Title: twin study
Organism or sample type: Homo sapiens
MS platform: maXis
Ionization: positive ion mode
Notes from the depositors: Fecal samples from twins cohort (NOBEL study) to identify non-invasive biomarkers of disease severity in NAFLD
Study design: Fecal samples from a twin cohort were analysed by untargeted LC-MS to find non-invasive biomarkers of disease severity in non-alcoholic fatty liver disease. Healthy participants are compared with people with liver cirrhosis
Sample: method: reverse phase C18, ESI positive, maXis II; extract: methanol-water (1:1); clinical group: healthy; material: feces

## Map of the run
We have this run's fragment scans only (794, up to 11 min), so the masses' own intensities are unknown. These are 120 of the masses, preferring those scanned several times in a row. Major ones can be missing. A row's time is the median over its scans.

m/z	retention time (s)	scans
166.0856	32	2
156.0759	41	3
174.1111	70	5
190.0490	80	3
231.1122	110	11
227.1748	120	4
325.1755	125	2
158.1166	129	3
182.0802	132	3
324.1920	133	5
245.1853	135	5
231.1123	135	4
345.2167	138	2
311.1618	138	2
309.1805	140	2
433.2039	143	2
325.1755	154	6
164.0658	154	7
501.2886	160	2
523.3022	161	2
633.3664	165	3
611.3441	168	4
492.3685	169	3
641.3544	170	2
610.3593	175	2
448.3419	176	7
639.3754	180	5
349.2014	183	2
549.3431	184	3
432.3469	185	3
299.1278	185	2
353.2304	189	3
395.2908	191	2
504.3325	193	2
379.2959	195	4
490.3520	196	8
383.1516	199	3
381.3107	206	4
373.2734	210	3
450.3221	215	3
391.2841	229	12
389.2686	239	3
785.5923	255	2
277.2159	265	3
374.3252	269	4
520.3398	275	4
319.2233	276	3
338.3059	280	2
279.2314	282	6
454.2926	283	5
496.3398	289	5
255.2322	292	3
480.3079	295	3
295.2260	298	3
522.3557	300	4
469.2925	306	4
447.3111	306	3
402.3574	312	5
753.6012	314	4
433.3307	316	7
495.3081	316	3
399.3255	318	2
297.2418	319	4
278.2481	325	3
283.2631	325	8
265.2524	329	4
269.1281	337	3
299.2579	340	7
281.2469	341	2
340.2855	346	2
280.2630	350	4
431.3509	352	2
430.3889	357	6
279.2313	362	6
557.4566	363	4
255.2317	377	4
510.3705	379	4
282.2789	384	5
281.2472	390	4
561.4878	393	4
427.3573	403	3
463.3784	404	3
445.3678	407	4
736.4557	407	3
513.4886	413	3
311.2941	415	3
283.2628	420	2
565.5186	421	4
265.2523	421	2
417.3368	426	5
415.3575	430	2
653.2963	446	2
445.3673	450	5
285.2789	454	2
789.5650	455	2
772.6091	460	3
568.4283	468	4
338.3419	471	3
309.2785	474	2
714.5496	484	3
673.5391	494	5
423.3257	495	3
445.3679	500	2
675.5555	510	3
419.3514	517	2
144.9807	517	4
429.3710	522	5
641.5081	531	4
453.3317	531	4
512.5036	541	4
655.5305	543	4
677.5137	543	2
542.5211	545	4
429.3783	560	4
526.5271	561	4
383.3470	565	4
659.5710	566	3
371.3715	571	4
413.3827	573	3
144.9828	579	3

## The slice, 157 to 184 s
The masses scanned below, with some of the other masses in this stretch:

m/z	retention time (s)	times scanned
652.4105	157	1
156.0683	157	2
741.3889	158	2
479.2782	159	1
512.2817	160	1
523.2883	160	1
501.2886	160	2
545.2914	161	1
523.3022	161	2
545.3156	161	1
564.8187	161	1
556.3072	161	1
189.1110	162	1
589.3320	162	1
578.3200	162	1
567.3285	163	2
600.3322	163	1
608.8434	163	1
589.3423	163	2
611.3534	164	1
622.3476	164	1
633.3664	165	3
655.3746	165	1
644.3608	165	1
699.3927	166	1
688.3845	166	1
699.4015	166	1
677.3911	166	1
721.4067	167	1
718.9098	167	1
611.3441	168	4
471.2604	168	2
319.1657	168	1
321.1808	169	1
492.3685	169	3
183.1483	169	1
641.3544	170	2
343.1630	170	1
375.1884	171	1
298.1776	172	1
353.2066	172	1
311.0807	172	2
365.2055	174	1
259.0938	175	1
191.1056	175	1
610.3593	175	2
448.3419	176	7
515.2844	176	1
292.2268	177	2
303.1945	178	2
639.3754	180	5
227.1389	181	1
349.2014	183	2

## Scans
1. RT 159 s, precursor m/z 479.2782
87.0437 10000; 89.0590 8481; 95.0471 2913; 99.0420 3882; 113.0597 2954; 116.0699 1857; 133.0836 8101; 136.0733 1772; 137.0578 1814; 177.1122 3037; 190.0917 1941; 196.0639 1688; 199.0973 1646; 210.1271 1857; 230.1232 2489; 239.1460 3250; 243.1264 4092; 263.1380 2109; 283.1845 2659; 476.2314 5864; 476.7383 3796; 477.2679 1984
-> Fragments with one fitting formula: 116.0699 C5H10NO2+, 113.0597 C6H9O2+, 89.0590 C4H9O2+, 87.0437 C4H7O2+. Often a marker: 89.0590 (polyethylene glycol unit); isomers are possible. No confident formula. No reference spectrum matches.

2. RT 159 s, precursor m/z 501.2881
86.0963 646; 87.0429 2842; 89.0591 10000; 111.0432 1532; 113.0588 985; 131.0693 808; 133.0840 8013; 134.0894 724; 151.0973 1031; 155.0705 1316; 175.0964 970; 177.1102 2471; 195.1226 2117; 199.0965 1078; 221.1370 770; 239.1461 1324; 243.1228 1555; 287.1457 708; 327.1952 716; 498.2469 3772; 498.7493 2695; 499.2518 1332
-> Ion formula probably C22H45O12+. This scan alone may not settle the call.
Peak assignments: 239.1461: C10H23O6+; 221.1370: C10H21O5+; 195.1226: C8H19O5+; 177.1102: C8H17O4+; 175.0964: C8H15O4+; 133.0840: C6H13O3+; 131.0693: C6H11O3+; 113.0588: C6H9O2+; 111.0432: C6H7O2+; 89.0591: C4H9O2+; 87.0429: C4H7O2+

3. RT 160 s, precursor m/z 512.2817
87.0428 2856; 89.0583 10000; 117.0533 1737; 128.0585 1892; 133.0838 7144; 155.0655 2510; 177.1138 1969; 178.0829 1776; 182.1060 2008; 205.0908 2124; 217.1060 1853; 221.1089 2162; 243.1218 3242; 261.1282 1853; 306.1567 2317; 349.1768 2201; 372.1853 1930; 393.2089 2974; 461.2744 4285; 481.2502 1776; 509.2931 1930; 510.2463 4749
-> Fragments with one fitting formula: 117.0533 C5H9O3+, 89.0583 C4H9O2+, 87.0428 C4H7O2+. Often a marker: 89.0583 (polyethylene glycol unit); isomers are possible. No confident formula. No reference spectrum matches.

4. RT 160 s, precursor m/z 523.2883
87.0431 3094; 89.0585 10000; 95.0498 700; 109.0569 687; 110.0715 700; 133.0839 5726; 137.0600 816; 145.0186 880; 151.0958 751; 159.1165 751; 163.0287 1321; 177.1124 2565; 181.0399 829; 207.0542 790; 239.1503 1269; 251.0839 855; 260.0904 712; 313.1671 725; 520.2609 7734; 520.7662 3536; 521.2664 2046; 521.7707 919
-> Fragments with one fitting formula: 159.1165 C12H15+, 89.0585 C4H9O2+, 87.0431 C4H7O2+. Often a marker: 89.0585 (polyethylene glycol unit); isomers are possible. No confident formula. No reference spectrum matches.

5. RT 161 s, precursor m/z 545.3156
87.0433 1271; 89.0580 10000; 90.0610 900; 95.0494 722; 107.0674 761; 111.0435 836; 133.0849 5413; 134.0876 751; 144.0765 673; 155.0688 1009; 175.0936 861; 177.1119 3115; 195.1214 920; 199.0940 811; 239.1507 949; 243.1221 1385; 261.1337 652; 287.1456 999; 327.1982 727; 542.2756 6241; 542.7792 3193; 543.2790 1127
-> Ion formula C24H49O13+; adduct and structure open. This scan alone may not settle the call.

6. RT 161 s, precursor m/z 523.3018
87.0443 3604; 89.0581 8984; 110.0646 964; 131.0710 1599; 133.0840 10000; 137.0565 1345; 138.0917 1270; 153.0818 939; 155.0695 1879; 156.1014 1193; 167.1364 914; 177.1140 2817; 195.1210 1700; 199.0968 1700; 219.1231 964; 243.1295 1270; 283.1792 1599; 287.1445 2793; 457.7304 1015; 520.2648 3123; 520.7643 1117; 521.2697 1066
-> Ion formula probably C30H44NaO6+.

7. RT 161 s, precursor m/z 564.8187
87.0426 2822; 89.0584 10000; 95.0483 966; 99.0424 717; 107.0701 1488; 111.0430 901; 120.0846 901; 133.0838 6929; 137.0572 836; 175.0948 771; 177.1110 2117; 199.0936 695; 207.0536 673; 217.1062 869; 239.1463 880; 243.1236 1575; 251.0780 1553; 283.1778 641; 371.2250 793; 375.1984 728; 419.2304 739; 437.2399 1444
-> Fragments with one fitting formula: 107.0701 C4H11O3+, 89.0584 C4H9O2+, 87.0426 C4H7O2+. Often a marker: 89.0584 (polyethylene glycol unit); isomers are possible. No confident formula. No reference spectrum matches.

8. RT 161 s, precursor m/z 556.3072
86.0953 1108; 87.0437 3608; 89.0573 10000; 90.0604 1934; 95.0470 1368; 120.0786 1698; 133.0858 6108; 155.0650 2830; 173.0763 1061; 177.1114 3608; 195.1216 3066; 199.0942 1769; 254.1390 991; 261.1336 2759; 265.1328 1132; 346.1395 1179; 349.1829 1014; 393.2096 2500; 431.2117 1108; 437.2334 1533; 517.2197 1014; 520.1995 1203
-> Fragments with one fitting formula: 133.0858 C6H13O3+, 87.0437 C4H7O2+, 86.0953 C5H12N+. Often a marker: 133.0858 (polyethylene glycol unit); isomers are possible. No confident formula. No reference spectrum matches.

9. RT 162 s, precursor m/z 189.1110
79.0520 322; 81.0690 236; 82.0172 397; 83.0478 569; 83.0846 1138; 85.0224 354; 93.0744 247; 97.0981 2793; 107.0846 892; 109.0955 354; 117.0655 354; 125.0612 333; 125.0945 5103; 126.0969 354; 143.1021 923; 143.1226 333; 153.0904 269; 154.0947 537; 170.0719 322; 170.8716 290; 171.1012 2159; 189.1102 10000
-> [M+H]+ of C9H16O4; best candidate, uncertain: Azelaic acid, O=C(O)CCCCCCCC(=O)O. Class: Fatty Acyls. This scan alone may not settle the call.
Peak assignments: 189.1102: precursor; 171.1012: C9H15O3+ (loss of H2O); 153.0904: C9H13O2+ (loss of 2 H2O); 125.0945: C8H13O+ (loss of CH2O2 + H2O); 107.0846: C8H11+; 83.0846: C6H11+ (loss of C3H6O4); 83.0478: C5H7O+ (loss of C4H10O3); 81.0690: C6H9+ (loss of C3H8O4)
Ranked candidates for C9H16O4 [M+H]+: Azelaic acid, O=C(O)CCCCCCCC(=O)O (64%); other (36%)

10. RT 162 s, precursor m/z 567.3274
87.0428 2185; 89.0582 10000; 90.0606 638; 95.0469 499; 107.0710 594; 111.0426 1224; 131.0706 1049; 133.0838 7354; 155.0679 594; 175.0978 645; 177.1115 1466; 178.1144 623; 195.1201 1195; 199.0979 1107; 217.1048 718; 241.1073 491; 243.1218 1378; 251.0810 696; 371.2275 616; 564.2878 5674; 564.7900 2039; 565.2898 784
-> Fragments with one fitting formula: 89.0582 C4H9O2+, 87.0428 C4H7O2+. Often a marker: 89.0582 (polyethylene glycol unit); isomers are possible. No confident formula. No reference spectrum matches.

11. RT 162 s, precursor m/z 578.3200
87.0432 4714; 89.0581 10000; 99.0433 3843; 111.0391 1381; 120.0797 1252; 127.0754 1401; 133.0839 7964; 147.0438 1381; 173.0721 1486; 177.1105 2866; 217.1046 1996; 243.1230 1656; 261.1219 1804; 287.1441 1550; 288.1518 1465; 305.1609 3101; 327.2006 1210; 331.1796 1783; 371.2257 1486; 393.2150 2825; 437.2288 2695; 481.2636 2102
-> Fragments with one fitting formula: 127.0754 C7H11O2+, 120.0797 C8H10N+, 89.0581 C4H9O2+, 87.0432 C4H7O2+. Often a marker: 89.0581 (polyethylene glycol unit); isomers are possible. No confident formula. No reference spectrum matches.

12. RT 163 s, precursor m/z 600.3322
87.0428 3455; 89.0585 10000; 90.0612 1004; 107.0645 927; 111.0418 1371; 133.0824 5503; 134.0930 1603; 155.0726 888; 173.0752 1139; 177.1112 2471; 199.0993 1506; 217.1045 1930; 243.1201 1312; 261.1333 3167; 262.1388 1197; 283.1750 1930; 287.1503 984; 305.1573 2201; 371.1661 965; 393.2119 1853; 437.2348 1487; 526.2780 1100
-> Fragments with one fitting formula: 89.0585 C4H9O2+, 87.0428 C4H7O2+. Often a marker: 89.0585 (polyethylene glycol unit); isomers are possible. No confident formula. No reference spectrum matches.

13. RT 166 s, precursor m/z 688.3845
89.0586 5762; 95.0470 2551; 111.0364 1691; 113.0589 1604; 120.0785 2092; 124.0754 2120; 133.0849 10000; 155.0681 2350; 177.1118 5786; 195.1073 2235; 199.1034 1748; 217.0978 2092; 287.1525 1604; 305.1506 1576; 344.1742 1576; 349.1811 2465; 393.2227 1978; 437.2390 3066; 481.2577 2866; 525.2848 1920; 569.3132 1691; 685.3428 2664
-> Fragments with one fitting formula: 124.0754 C7H10NO+, 89.0586 C4H9O2+. Often a marker: 89.0586 (polyethylene glycol unit); isomers are possible. No confident formula. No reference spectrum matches.

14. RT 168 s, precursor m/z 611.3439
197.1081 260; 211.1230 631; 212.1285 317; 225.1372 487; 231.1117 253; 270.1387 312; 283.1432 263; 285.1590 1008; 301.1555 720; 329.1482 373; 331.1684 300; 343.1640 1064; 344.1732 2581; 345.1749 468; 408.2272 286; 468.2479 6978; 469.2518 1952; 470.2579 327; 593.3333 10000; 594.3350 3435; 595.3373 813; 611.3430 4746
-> Likely formula C33H46N4O7 ([M+H]+, ion C33H47N4O7+). Class: Tetrapyrroles and derivatives.
Peak assignments: 611.3430: precursor; 593.3333: C33H45N4O6+ (loss of H2O); 344.1732: C22H22N3O+; 343.1640: C19H23N2O4+; 285.1590: C17H21N2O2+; 225.1372: C15H17N2+

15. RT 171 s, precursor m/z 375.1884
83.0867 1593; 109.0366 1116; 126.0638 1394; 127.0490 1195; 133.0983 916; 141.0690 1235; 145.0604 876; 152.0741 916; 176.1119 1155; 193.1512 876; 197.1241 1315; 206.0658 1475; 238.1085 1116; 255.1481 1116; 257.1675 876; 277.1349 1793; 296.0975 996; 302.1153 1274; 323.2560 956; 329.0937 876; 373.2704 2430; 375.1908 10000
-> Fragments with one fitting formula: 141.0690 C11H9+, 127.0490 C5H7N2O2+. No confident formula. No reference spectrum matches.

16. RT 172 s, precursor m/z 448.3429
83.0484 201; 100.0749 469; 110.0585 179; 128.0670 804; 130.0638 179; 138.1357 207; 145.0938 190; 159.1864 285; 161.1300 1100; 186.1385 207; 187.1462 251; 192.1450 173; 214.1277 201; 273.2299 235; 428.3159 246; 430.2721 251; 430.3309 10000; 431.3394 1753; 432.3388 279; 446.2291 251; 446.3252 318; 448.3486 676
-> Ion formula C27H46NO4+; adduct and structure open. Class: Steroids and steroid derivatives.
Peak assignments: 431.3394: C27H45NO3+•; 430.3309: C27H44NO3+ (loss of H2O); 100.0749: C5H10NO+

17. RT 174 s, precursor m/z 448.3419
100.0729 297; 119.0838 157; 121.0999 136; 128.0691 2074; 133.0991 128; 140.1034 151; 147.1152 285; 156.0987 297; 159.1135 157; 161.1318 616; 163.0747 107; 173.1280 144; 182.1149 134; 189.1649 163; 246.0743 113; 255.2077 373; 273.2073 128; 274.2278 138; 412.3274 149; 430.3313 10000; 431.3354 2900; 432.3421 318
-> Ion formula C27H46NO4+; adduct and structure open. Class: Steroids and steroid derivatives.
Peak assignments: 430.3313: C27H44NO3+ (loss of H2O); 161.1318: C12H17+; 128.0691: C6H10NO2+

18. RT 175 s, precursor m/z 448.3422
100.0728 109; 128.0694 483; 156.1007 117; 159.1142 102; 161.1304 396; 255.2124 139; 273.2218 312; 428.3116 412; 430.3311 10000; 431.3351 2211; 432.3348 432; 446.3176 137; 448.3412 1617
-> Ion formula C27H46NO4+; adduct and structure open. Class: Steroids and steroid derivatives.
Peak assignments: 448.3412: precursor; 430.3311: C27H44NO3+ (loss of H2O); 128.0694: C6H10NO2+

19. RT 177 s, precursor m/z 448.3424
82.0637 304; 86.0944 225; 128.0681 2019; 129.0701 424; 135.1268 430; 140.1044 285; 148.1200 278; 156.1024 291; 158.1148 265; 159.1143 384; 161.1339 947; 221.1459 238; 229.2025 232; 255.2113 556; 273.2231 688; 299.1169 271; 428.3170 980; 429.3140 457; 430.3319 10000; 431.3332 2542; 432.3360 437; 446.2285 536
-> Ion formula C27H46NO4+; adduct and structure open. This scan alone may not settle the call.

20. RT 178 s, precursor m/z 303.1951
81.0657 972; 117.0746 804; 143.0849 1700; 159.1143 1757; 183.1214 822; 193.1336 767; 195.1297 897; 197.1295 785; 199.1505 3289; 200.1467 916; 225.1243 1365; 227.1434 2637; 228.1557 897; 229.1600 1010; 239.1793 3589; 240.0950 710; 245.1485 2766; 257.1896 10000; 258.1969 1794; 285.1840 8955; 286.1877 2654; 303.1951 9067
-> Ion formula C19H27O3+; adduct and structure open. This scan alone may not settle the call.
Peak assignments: 303.1951: precursor; 285.1840: C19H25O2+ (loss of H2O); 258.1969: C18H26O+•; 257.1896: C18H25O+ (loss of CH2O2); 239.1793: C18H23+ (loss of CH2O2 + H2O); 143.0849: C11H11+ (loss of C8H16O3)

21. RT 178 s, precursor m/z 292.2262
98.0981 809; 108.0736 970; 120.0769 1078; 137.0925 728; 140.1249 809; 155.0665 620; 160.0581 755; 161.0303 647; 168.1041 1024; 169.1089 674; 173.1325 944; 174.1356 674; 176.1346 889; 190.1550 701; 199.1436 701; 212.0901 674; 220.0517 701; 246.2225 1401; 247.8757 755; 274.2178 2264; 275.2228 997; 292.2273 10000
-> Likely formula C18H29NO2 ([M+H]+, ion C18H30NO2+).

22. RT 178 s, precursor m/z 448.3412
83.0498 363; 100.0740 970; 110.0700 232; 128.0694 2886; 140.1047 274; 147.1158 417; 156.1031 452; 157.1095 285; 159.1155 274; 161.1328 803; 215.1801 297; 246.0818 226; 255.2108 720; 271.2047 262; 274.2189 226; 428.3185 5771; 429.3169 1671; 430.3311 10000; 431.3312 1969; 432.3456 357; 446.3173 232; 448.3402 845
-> Ion formula C27H46NO4+; adduct and structure open. Class: Steroids and steroid derivatives.
Peak assignments: 448.3402: precursor; 430.3311: C27H44NO3+ (loss of H2O); 147.1158: C11H15+; 128.0694: C6H10NO2+; 100.0740: C5H10NO+

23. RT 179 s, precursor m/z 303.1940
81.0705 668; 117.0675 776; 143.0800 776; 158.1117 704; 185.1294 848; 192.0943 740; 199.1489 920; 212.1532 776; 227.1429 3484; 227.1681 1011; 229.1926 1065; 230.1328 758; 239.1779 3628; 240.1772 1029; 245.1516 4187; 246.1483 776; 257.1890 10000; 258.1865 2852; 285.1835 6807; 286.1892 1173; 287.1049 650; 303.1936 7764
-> Ion formula C19H27O3+; adduct and structure open.
Peak assignments: 303.1936: precursor; 285.1835: C19H25O2+ (loss of H2O); 257.1890: C18H25O+ (loss of CH2O2); 245.1516: C16H21O2+ (loss of C3H6O); 239.1779: C18H23+ (loss of CH2O2 + H2O); 229.1926: C17H25+ (loss of C2H2O3); 227.1429: C16H19O+ (loss of C3H8O2)

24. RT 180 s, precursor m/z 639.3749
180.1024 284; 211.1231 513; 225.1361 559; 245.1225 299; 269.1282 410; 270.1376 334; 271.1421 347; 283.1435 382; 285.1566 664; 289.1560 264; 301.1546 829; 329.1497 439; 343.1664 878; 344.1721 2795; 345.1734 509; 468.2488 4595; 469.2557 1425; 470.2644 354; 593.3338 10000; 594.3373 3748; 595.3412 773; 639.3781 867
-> Likely formula C35H50N4O7 ([M+H]+, ion C35H51N4O7+).

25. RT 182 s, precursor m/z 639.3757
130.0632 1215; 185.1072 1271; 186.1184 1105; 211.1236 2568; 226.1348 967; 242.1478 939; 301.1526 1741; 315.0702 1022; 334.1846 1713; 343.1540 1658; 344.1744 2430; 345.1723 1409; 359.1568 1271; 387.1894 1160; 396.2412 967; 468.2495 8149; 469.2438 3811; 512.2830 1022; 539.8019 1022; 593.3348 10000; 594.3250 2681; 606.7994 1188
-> Likely formula C35H50N4O7 ([M+H]+, ion C35H51N4O7+). Class: Tetrapyrroles and derivatives. This scan alone may not settle the call.
Peak assignments: 594.3250: C34H46N2O7+•; 512.2830: C29H40N2O6+•; 469.2438: C25H33N4O5+ (loss of C10H18O2); 468.2495: C28H36O6+•; 387.1894: C21H27N2O5+; 359.1568: C19H23N2O5+; 345.1723: C23H23NO2+•; 344.1744: C22H22N3O+; 343.1540: C21H19N4O+; 334.1846: C15H28NO7+; 315.0702: C14H11N4O5+; 301.1526: C17H21N2O3+; 242.1478: C11H20N3O3+; 185.1072: C12H13N2+

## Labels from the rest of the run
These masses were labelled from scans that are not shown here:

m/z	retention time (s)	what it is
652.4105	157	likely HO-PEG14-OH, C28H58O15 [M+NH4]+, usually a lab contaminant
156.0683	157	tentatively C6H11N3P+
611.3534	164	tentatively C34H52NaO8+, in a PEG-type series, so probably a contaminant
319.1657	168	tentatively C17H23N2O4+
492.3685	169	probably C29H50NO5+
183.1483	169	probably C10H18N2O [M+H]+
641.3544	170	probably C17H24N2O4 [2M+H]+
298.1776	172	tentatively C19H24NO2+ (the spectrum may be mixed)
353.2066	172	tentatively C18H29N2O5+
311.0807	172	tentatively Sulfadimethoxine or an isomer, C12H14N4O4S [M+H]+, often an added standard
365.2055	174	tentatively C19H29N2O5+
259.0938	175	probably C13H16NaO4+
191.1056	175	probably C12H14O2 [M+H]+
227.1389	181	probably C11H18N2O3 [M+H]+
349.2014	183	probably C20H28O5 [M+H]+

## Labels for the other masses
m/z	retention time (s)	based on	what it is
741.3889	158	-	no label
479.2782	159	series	likely a PEG-type polymer or detergent, in a series 44.026 Da apart in neutral mass
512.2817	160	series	likely a PEG-type polymer or detergent, in a series 44.026 Da apart in neutral mass
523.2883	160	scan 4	no label
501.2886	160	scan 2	tentatively C22H45O12+, in a PEG-type series, so probably a contaminant
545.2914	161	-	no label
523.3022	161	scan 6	tentatively C30H44NaO6+, in a PEG-type series, so probably a contaminant
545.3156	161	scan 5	probably C24H49O13+, in a PEG-type series, so probably a contaminant
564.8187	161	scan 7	no label
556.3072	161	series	likely a PEG-type polymer or detergent, in a series 44.026 Da apart in neutral mass
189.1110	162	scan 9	tentatively Azelaic acid, C9H16O4 [M+H]+
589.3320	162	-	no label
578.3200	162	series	likely a PEG-type polymer or detergent, in a series 44.026 Da apart in neutral mass
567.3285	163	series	likely a PEG-type polymer or detergent, in a series 44.026 Da apart in neutral mass
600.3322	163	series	likely a PEG-type polymer or detergent, in a series 44.026 Da apart in neutral mass
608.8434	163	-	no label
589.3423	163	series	likely a PEG-type polymer or detergent, in a series 44.026 Da apart in neutral mass
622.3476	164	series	likely a PEG-type polymer or detergent, in a series 44.026 Da apart in neutral mass
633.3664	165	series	likely a PEG-type polymer or detergent, in a series 44.026 Da apart in neutral mass
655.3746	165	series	likely a PEG-type polymer or detergent, in a series 44.026 Da apart in neutral mass
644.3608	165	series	likely a PEG-type polymer or detergent, in a series 44.026 Da apart in neutral mass
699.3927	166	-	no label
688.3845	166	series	likely a PEG-type polymer or detergent, in a series 44.026 Da apart in neutral mass
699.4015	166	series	likely a PEG-type polymer or detergent, in a series 44.026 Da apart in neutral mass
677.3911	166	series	likely a PEG-type polymer or detergent, in a series 44.026 Da apart in neutral mass
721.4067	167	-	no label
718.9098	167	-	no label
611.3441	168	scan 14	probably C33H46N4O7 [M+H]+
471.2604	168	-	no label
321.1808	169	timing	probably [M+H]+ of the molecule that gives 641.3544 (C17H24N2O4)
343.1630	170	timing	probably [M+Na]+ of the molecule that gives 641.3544 (C17H24N2O4)
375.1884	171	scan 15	no label
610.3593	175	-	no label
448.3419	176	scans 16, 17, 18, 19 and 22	C27H46NO4+
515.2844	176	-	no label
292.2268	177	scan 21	probably C18H29NO2 [M+H]+
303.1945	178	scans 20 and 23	probably C19H27O3+
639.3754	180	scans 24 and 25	probably C35H50N4O7 [M+H]+

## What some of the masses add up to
- At 170 s, 3 masses probably come from one molecule, C17H24N2O4: 641.3544 [2M+H]+, 321.1808 [M+H]+ and 343.1630 [M+Na]+.